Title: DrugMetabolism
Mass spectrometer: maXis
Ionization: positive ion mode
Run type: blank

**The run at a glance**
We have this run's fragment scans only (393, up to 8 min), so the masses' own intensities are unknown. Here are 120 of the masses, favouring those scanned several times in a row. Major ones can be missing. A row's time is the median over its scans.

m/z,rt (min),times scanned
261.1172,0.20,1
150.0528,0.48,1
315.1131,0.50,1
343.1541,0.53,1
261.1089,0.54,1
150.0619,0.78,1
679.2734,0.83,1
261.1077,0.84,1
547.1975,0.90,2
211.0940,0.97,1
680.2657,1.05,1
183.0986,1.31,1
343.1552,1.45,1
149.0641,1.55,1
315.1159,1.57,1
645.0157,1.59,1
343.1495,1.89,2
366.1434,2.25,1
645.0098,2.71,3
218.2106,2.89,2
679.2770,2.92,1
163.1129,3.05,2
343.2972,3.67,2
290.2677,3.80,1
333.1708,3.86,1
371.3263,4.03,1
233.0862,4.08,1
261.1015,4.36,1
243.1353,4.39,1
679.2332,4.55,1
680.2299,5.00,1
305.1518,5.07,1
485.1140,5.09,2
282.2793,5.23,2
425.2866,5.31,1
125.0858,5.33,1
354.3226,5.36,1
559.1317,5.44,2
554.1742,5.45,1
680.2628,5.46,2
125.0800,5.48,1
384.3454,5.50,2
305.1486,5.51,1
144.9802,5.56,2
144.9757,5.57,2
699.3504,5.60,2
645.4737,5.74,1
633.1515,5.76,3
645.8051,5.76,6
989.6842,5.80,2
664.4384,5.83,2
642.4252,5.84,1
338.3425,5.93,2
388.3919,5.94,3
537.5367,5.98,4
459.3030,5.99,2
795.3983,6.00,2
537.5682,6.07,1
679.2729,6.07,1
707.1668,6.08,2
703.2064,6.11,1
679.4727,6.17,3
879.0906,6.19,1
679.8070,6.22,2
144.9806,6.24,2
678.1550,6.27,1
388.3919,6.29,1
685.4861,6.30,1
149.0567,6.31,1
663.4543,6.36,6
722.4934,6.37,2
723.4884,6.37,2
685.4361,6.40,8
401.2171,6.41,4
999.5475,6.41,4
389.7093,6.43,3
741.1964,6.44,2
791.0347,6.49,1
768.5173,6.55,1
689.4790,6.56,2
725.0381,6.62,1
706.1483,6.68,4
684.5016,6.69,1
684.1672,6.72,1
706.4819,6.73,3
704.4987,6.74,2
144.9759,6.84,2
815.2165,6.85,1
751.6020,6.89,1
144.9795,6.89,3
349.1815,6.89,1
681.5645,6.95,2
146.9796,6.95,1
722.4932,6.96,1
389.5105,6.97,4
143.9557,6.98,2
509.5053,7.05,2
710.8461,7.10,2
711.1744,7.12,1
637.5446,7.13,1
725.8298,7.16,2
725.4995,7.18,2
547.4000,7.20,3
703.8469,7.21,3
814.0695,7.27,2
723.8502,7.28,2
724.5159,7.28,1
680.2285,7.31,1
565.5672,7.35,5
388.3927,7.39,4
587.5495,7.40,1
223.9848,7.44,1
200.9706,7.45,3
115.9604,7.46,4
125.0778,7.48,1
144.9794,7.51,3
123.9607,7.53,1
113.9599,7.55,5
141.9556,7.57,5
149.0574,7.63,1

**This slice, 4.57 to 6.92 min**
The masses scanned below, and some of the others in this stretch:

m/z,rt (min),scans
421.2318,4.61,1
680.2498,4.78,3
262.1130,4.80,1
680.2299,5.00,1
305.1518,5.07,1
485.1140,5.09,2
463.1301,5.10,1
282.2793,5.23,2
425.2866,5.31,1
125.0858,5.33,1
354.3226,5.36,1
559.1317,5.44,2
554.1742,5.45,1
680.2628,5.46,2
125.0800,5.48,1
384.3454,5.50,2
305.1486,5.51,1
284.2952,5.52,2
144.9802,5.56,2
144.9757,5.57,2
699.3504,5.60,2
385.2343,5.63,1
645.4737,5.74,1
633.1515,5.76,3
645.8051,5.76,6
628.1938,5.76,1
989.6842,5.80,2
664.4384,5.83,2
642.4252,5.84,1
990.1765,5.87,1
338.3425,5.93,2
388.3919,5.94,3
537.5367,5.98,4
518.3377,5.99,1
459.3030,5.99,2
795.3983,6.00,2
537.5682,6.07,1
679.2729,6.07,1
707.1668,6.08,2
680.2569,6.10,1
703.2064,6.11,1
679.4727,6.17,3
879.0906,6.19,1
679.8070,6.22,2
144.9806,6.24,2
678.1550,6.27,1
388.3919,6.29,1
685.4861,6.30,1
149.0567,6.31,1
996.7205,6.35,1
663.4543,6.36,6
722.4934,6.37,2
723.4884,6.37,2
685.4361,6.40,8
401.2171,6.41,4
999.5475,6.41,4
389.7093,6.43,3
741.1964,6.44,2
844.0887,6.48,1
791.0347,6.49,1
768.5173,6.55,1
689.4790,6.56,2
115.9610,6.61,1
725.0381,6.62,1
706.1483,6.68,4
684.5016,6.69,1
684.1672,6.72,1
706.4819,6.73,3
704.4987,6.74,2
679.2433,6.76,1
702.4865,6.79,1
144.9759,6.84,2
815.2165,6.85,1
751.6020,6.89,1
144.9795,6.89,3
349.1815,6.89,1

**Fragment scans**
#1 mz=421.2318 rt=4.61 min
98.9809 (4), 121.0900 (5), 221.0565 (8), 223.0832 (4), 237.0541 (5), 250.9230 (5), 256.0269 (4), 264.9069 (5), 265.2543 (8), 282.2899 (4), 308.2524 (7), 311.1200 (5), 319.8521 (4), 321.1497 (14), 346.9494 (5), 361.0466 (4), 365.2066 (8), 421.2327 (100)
Composition C18H39NaO7P+; not identified further. This scan alone may not settle the call.

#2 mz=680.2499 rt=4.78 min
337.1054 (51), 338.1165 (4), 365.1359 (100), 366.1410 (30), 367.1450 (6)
Ranked ion formulas (unconfirmed): C39H38NO10+, score 0.17.

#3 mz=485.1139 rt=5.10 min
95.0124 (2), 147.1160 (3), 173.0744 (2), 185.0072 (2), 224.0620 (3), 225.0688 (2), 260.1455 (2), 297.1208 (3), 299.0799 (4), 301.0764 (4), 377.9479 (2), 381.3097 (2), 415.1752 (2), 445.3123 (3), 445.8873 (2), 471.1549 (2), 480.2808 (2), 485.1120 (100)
Tentative composition C23H21F3N2NaO3S+. Another ion of the same compound would help confirm this.

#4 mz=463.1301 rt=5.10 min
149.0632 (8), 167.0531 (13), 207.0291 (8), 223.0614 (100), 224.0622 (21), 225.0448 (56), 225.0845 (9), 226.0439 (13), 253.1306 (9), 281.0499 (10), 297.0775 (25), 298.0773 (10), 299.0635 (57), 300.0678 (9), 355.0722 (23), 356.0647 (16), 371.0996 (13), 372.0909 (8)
Likely siloxane background ion.

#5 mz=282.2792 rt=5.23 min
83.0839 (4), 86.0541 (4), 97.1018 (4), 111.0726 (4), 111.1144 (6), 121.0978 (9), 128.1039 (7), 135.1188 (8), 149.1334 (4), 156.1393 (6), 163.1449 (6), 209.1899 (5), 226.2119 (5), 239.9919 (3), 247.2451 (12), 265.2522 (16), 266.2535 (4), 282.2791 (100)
Tentatively the lipid FA 18:1 amide (C18H35NO, [M+H]+).

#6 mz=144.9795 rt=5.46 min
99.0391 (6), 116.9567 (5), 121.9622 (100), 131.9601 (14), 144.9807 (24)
Likely inorganic or metal-containing ion. This scan alone may not settle the call.

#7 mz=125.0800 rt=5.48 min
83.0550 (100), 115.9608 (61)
Likely inorganic or metal-containing ion. This scan alone may not settle the call.

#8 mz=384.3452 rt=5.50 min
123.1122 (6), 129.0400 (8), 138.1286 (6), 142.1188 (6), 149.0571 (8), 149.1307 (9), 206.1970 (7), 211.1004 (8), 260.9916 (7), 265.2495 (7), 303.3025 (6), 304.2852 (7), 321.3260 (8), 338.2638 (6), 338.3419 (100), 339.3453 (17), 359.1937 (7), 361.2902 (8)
Tentative composition C23H46NO3+. This scan alone may not settle the call.
Peak formulas, by exact mass:
  138.1286: C9H16N+
  149.1307: C11H17+
  265.2495: C18H33O+
  303.3025: C22H39+
  304.2852: C17H38NO3+ loss of C6H8
  338.3419: C22H44NO+ loss of CH2O2

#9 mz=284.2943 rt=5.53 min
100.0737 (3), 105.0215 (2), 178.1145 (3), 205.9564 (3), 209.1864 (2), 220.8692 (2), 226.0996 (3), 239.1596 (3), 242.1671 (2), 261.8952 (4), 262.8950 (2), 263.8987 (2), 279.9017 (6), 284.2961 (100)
Tentative composition C18H38NO+. This scan alone may not settle the call.

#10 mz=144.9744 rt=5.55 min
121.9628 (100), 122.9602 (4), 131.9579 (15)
Likely inorganic or metal-containing ion. This scan alone may not settle the call.

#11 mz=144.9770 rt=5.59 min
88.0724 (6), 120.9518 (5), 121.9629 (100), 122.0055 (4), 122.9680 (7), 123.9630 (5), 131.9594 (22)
Likely inorganic or metal-containing ion. This scan alone may not settle the call.

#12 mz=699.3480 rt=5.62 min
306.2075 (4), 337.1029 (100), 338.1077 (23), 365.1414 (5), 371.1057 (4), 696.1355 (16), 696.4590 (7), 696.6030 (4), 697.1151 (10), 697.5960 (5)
Unassigned.

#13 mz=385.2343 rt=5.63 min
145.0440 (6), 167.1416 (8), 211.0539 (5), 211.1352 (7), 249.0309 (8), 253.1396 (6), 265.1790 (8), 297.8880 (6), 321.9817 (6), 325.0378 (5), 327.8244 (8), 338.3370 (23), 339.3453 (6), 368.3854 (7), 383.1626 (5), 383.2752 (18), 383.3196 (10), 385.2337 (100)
Tentative composition C22H34NaO4+. Another ion of the same compound would help confirm this.

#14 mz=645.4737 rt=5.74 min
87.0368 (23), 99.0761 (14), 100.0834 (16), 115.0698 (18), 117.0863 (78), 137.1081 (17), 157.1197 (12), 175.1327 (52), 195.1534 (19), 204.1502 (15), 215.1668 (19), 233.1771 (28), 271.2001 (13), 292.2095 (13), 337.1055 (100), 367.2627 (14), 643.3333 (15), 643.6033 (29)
Not annotated.

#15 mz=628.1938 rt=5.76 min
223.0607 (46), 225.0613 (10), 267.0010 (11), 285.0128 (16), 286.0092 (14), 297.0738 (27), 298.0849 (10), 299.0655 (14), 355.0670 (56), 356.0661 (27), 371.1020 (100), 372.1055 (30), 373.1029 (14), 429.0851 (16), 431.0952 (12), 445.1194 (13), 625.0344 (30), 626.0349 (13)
Tentative composition C27H34NO16+. This scan alone may not settle the call.
Peak formulas, by exact mass:
  223.0607: C11H11O5+
  225.0613: C7H13O8+
  297.0738: C17H13O5+
  298.0849: C20H12NO2+
  356.0661: C7H18NO15+
  429.0851: C14H21O15+
  431.0952: C21H19O10+

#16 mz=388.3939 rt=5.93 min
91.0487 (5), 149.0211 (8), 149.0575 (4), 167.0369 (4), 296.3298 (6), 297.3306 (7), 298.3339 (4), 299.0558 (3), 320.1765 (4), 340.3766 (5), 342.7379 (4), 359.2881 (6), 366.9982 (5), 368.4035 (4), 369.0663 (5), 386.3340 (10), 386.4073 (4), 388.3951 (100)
Tentative composition C27H50N+.

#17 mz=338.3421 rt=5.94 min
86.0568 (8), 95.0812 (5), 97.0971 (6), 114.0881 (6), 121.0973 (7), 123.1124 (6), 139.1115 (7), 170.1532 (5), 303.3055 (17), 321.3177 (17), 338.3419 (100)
Tentatively the lipid FA 22:1 amide (C22H43NO, [M+H]+).

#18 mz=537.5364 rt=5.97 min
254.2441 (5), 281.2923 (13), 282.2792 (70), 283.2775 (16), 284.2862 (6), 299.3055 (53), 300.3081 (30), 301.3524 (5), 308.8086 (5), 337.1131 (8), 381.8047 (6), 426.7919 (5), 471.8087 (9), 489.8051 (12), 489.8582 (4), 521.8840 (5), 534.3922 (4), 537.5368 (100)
Tentative composition C34H69N2O2+.
Chance of each structure for C34H68N2O2 [M+H]+:
  0.31 N-[2-(hexadecanoylamino)ethyl]hexadecanamide, CCCCCCCCCCCCCCCC(=O)NCCNC(=O)CCCCCCCCCCCCCCC
  0.69 none of these
Peak formulas, by exact mass:
  254.2441: C16H32NO+
  281.2923: C18H37N2+
  282.2792: C18H36NO+
  299.3055: C18H39N2O+
  537.5368: C34H69N2O2+ (precursor)

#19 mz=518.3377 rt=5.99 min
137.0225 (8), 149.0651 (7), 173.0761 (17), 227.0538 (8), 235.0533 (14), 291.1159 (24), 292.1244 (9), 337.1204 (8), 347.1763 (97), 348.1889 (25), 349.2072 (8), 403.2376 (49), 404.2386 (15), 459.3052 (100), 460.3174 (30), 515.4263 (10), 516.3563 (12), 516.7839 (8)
Tentative composition C32H44N3O3+.

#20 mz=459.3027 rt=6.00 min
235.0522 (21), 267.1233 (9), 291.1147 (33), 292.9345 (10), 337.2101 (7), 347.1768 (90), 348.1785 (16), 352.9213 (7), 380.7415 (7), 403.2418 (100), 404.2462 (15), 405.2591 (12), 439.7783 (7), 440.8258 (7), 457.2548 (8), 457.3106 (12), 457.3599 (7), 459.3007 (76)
Likely formula C28H43O3P ([M+H]+, ion C28H44O3P+). This scan alone may not settle the call.
Chance of each structure for C28H43O3P [M+H]+:
  0.48 bis(2,4-ditert-butylphenyl) hydrogen phosphite, CC(C)(C)c1ccc(OP(O)Oc2ccc(C(C)(C)C)cc2C(C)(C)C)c(C(C)(C)C)c1
  0.03 bis(2,6-ditert-butylphenyl) hydrogen phosphite, CC(C)(C)c1cccc(C(C)(C)C)c1OP(O)Oc1c(C(C)(C)C)cccc1C(C)(C)C
  0.49 none of these
Peak formulas, by exact mass:
  291.1147: C16H20O3P+
  347.1768: C20H28O3P+
  403.2418: C24H36O3P+ loss of C4H8
  459.3007: C28H44O3P+ (precursor)

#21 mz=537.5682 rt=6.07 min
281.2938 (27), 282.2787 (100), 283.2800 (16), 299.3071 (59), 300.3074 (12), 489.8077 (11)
Ranked ion formulas (unconfirmed): C35H73N2O+, score 0.12.

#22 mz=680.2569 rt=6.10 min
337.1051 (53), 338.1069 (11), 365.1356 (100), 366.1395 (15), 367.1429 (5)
Ranked ion formulas (unconfirmed): C32H42NO15+, score 0.24.

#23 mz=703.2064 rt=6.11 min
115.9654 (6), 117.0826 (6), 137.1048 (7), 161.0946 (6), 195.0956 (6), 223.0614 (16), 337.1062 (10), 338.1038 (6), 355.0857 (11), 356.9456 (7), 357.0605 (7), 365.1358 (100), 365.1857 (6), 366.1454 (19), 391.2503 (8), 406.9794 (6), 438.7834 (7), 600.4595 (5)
Likely siloxane background ion. This scan alone may not settle the call.

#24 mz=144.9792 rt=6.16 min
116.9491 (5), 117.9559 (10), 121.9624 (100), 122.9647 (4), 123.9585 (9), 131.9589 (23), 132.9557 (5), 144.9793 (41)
Likely inorganic or metal-containing ion. This scan alone may not settle the call.

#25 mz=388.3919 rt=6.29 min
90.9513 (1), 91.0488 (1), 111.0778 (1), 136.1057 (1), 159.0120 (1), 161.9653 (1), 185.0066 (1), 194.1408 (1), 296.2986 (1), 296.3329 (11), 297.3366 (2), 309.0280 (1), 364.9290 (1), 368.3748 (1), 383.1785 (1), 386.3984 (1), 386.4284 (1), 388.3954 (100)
[M]+ of C27H50N; probably N-Benzyldimethylstearyl ammonium, CCCCCCCCCCCCCCCCCC[N+](C)(C)Cc1ccccc1 or a near isomer.
Peak formulas, by exact mass:
  296.3329: C20H42N+ loss of C7H8
  388.3954: C27H50N+ (precursor)

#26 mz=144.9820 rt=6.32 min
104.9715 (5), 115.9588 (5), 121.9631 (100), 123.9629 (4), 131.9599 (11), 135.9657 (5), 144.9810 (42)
Likely inorganic or metal-containing ion.

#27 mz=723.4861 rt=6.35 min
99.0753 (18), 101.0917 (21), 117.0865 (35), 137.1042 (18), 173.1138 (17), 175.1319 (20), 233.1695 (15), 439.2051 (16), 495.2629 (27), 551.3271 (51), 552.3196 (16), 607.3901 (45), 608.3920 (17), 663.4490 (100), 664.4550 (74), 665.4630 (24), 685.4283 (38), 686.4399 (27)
Unknown.

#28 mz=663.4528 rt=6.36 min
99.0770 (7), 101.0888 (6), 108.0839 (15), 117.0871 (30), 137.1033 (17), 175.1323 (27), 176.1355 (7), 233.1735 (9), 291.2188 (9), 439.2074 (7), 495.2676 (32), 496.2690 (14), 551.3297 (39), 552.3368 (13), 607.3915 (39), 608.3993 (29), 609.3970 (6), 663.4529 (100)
Tentatively Tris(2,4-di-tert-butylphenyl)phosphate, CC(C)(C)c1ccc(OP(=O)(Oc2ccc(C(C)(C)C)cc2C(C)(C)C)Oc2ccc(C(C)(C)C)cc2C(C)(C)C)c(C(C)(C)C)c1 (C42H63O4P, [M+H]+).

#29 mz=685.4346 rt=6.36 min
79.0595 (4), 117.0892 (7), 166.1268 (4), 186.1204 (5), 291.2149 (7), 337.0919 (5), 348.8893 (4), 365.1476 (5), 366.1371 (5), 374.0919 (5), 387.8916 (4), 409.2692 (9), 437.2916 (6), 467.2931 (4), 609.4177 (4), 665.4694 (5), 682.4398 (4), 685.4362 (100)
Appears at about the same time as scan 28, and the two masses fit one molecule, C42H63O4P, as [M+H]+ there and [M+Na]+ here. The ion is then C42H63NaO4P+.

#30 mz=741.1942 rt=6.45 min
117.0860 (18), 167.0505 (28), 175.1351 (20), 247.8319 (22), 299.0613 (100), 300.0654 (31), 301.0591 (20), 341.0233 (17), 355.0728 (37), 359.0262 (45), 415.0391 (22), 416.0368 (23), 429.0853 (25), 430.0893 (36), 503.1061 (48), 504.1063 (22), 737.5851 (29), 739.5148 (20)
Likely siloxane background ion. This scan alone may not settle the call.

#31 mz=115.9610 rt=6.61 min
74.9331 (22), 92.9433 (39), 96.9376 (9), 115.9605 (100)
Likely inorganic or metal-containing ion. This scan alone may not settle the call.

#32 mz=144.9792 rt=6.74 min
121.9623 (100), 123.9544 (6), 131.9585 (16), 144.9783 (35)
Likely inorganic or metal-containing ion.

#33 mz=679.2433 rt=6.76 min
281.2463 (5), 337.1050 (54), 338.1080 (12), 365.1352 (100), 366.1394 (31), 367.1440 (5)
Ranked ion formulas (unconfirmed): C29H43O18+, score 0.44.

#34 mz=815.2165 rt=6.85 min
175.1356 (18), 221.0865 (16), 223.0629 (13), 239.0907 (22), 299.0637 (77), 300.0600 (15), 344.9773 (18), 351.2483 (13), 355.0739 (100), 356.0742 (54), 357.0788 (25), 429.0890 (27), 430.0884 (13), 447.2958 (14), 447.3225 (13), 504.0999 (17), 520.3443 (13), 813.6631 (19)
Likely siloxane background ion. This scan alone may not settle the call.

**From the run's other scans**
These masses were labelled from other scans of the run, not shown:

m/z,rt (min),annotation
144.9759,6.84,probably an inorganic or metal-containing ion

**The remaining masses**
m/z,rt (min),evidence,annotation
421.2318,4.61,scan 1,probably C18H39NaO7P+
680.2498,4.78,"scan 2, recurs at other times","not assigned (perhaps background, or a peak's tail)"
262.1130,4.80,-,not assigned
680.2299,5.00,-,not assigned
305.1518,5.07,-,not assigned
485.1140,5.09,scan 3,tentatively C23H21F3N2NaO3S+
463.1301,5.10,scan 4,probably a siloxane background ion
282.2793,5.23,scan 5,"tentatively FA 18:1 amide, C18H35NO [M+H]+, usually a lab contaminant"
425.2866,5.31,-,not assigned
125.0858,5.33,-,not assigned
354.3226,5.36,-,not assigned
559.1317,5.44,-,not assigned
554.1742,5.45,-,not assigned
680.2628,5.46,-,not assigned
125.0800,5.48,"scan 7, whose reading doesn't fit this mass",not assigned
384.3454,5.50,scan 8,tentatively C23H46NO3+
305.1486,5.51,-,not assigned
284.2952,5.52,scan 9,tentatively C18H38NO+
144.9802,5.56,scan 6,probably an inorganic or metal-containing ion
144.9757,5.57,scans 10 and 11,probably an inorganic or metal-containing ion
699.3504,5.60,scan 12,not assigned
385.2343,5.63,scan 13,tentatively C22H34NaO4+
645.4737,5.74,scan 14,not assigned
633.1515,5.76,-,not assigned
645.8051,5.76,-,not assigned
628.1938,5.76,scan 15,tentatively C27H34NO16+
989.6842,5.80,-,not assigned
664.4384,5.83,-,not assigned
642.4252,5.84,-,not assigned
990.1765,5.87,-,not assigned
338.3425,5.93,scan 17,"tentatively FA 22:1 amide, C22H43NO [M+H]+, usually a lab contaminant"
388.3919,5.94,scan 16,tentatively C27H50N+
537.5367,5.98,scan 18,tentatively C34H69N2O2+
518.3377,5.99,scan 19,tentatively C32H44N3O3+
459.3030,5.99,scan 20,probably C28H43O3P [M+H]+
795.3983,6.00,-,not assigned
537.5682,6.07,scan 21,not assigned
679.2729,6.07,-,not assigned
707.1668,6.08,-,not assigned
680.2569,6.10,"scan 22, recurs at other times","not assigned (perhaps background, or a peak's tail)"
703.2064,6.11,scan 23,probably a siloxane background ion
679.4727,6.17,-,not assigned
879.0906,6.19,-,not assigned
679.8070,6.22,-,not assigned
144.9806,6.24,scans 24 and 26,probably an inorganic or metal-containing ion
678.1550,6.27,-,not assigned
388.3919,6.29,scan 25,"likely N-Benzyldimethylstearyl ammonium or an isomer, C27H50N [M]+, usually a lab contaminant"
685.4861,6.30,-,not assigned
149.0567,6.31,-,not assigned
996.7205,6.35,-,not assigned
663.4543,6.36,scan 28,"tentatively Tris(2,4-di-tert-butylphenyl)phosphate, C42H63O4P [M+H]+, usually a lab contaminant"
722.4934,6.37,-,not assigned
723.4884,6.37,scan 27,not assigned
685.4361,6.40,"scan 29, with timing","probably [M+Na]+ of the molecule that gives 663.4543 (tentatively Tris(2,4-di-tert-butylphenyl)phosphate), usually a lab contaminant"
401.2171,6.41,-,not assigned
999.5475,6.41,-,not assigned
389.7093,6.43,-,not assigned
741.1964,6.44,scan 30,probably a siloxane background ion
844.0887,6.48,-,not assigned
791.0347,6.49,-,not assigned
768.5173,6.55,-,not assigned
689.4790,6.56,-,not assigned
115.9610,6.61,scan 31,probably an inorganic or metal-containing ion
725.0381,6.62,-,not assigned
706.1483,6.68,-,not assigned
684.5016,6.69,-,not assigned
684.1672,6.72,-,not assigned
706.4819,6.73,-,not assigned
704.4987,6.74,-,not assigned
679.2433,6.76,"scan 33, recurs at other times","not assigned (perhaps background, or a peak's tail)"
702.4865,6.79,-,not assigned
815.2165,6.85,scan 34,probably a siloxane background ion
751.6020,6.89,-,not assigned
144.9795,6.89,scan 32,probably an inorganic or metal-containing ion
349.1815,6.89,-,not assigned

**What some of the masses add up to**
- At 6.36 min, 2 masses probably come from one molecule, tentatively Tris(2,4-di-tert-butylphenyl)phosphate (C42H63O4P), usually a lab contaminant: 663.4543 [M+H]+ and 685.4361 [M+Na]+.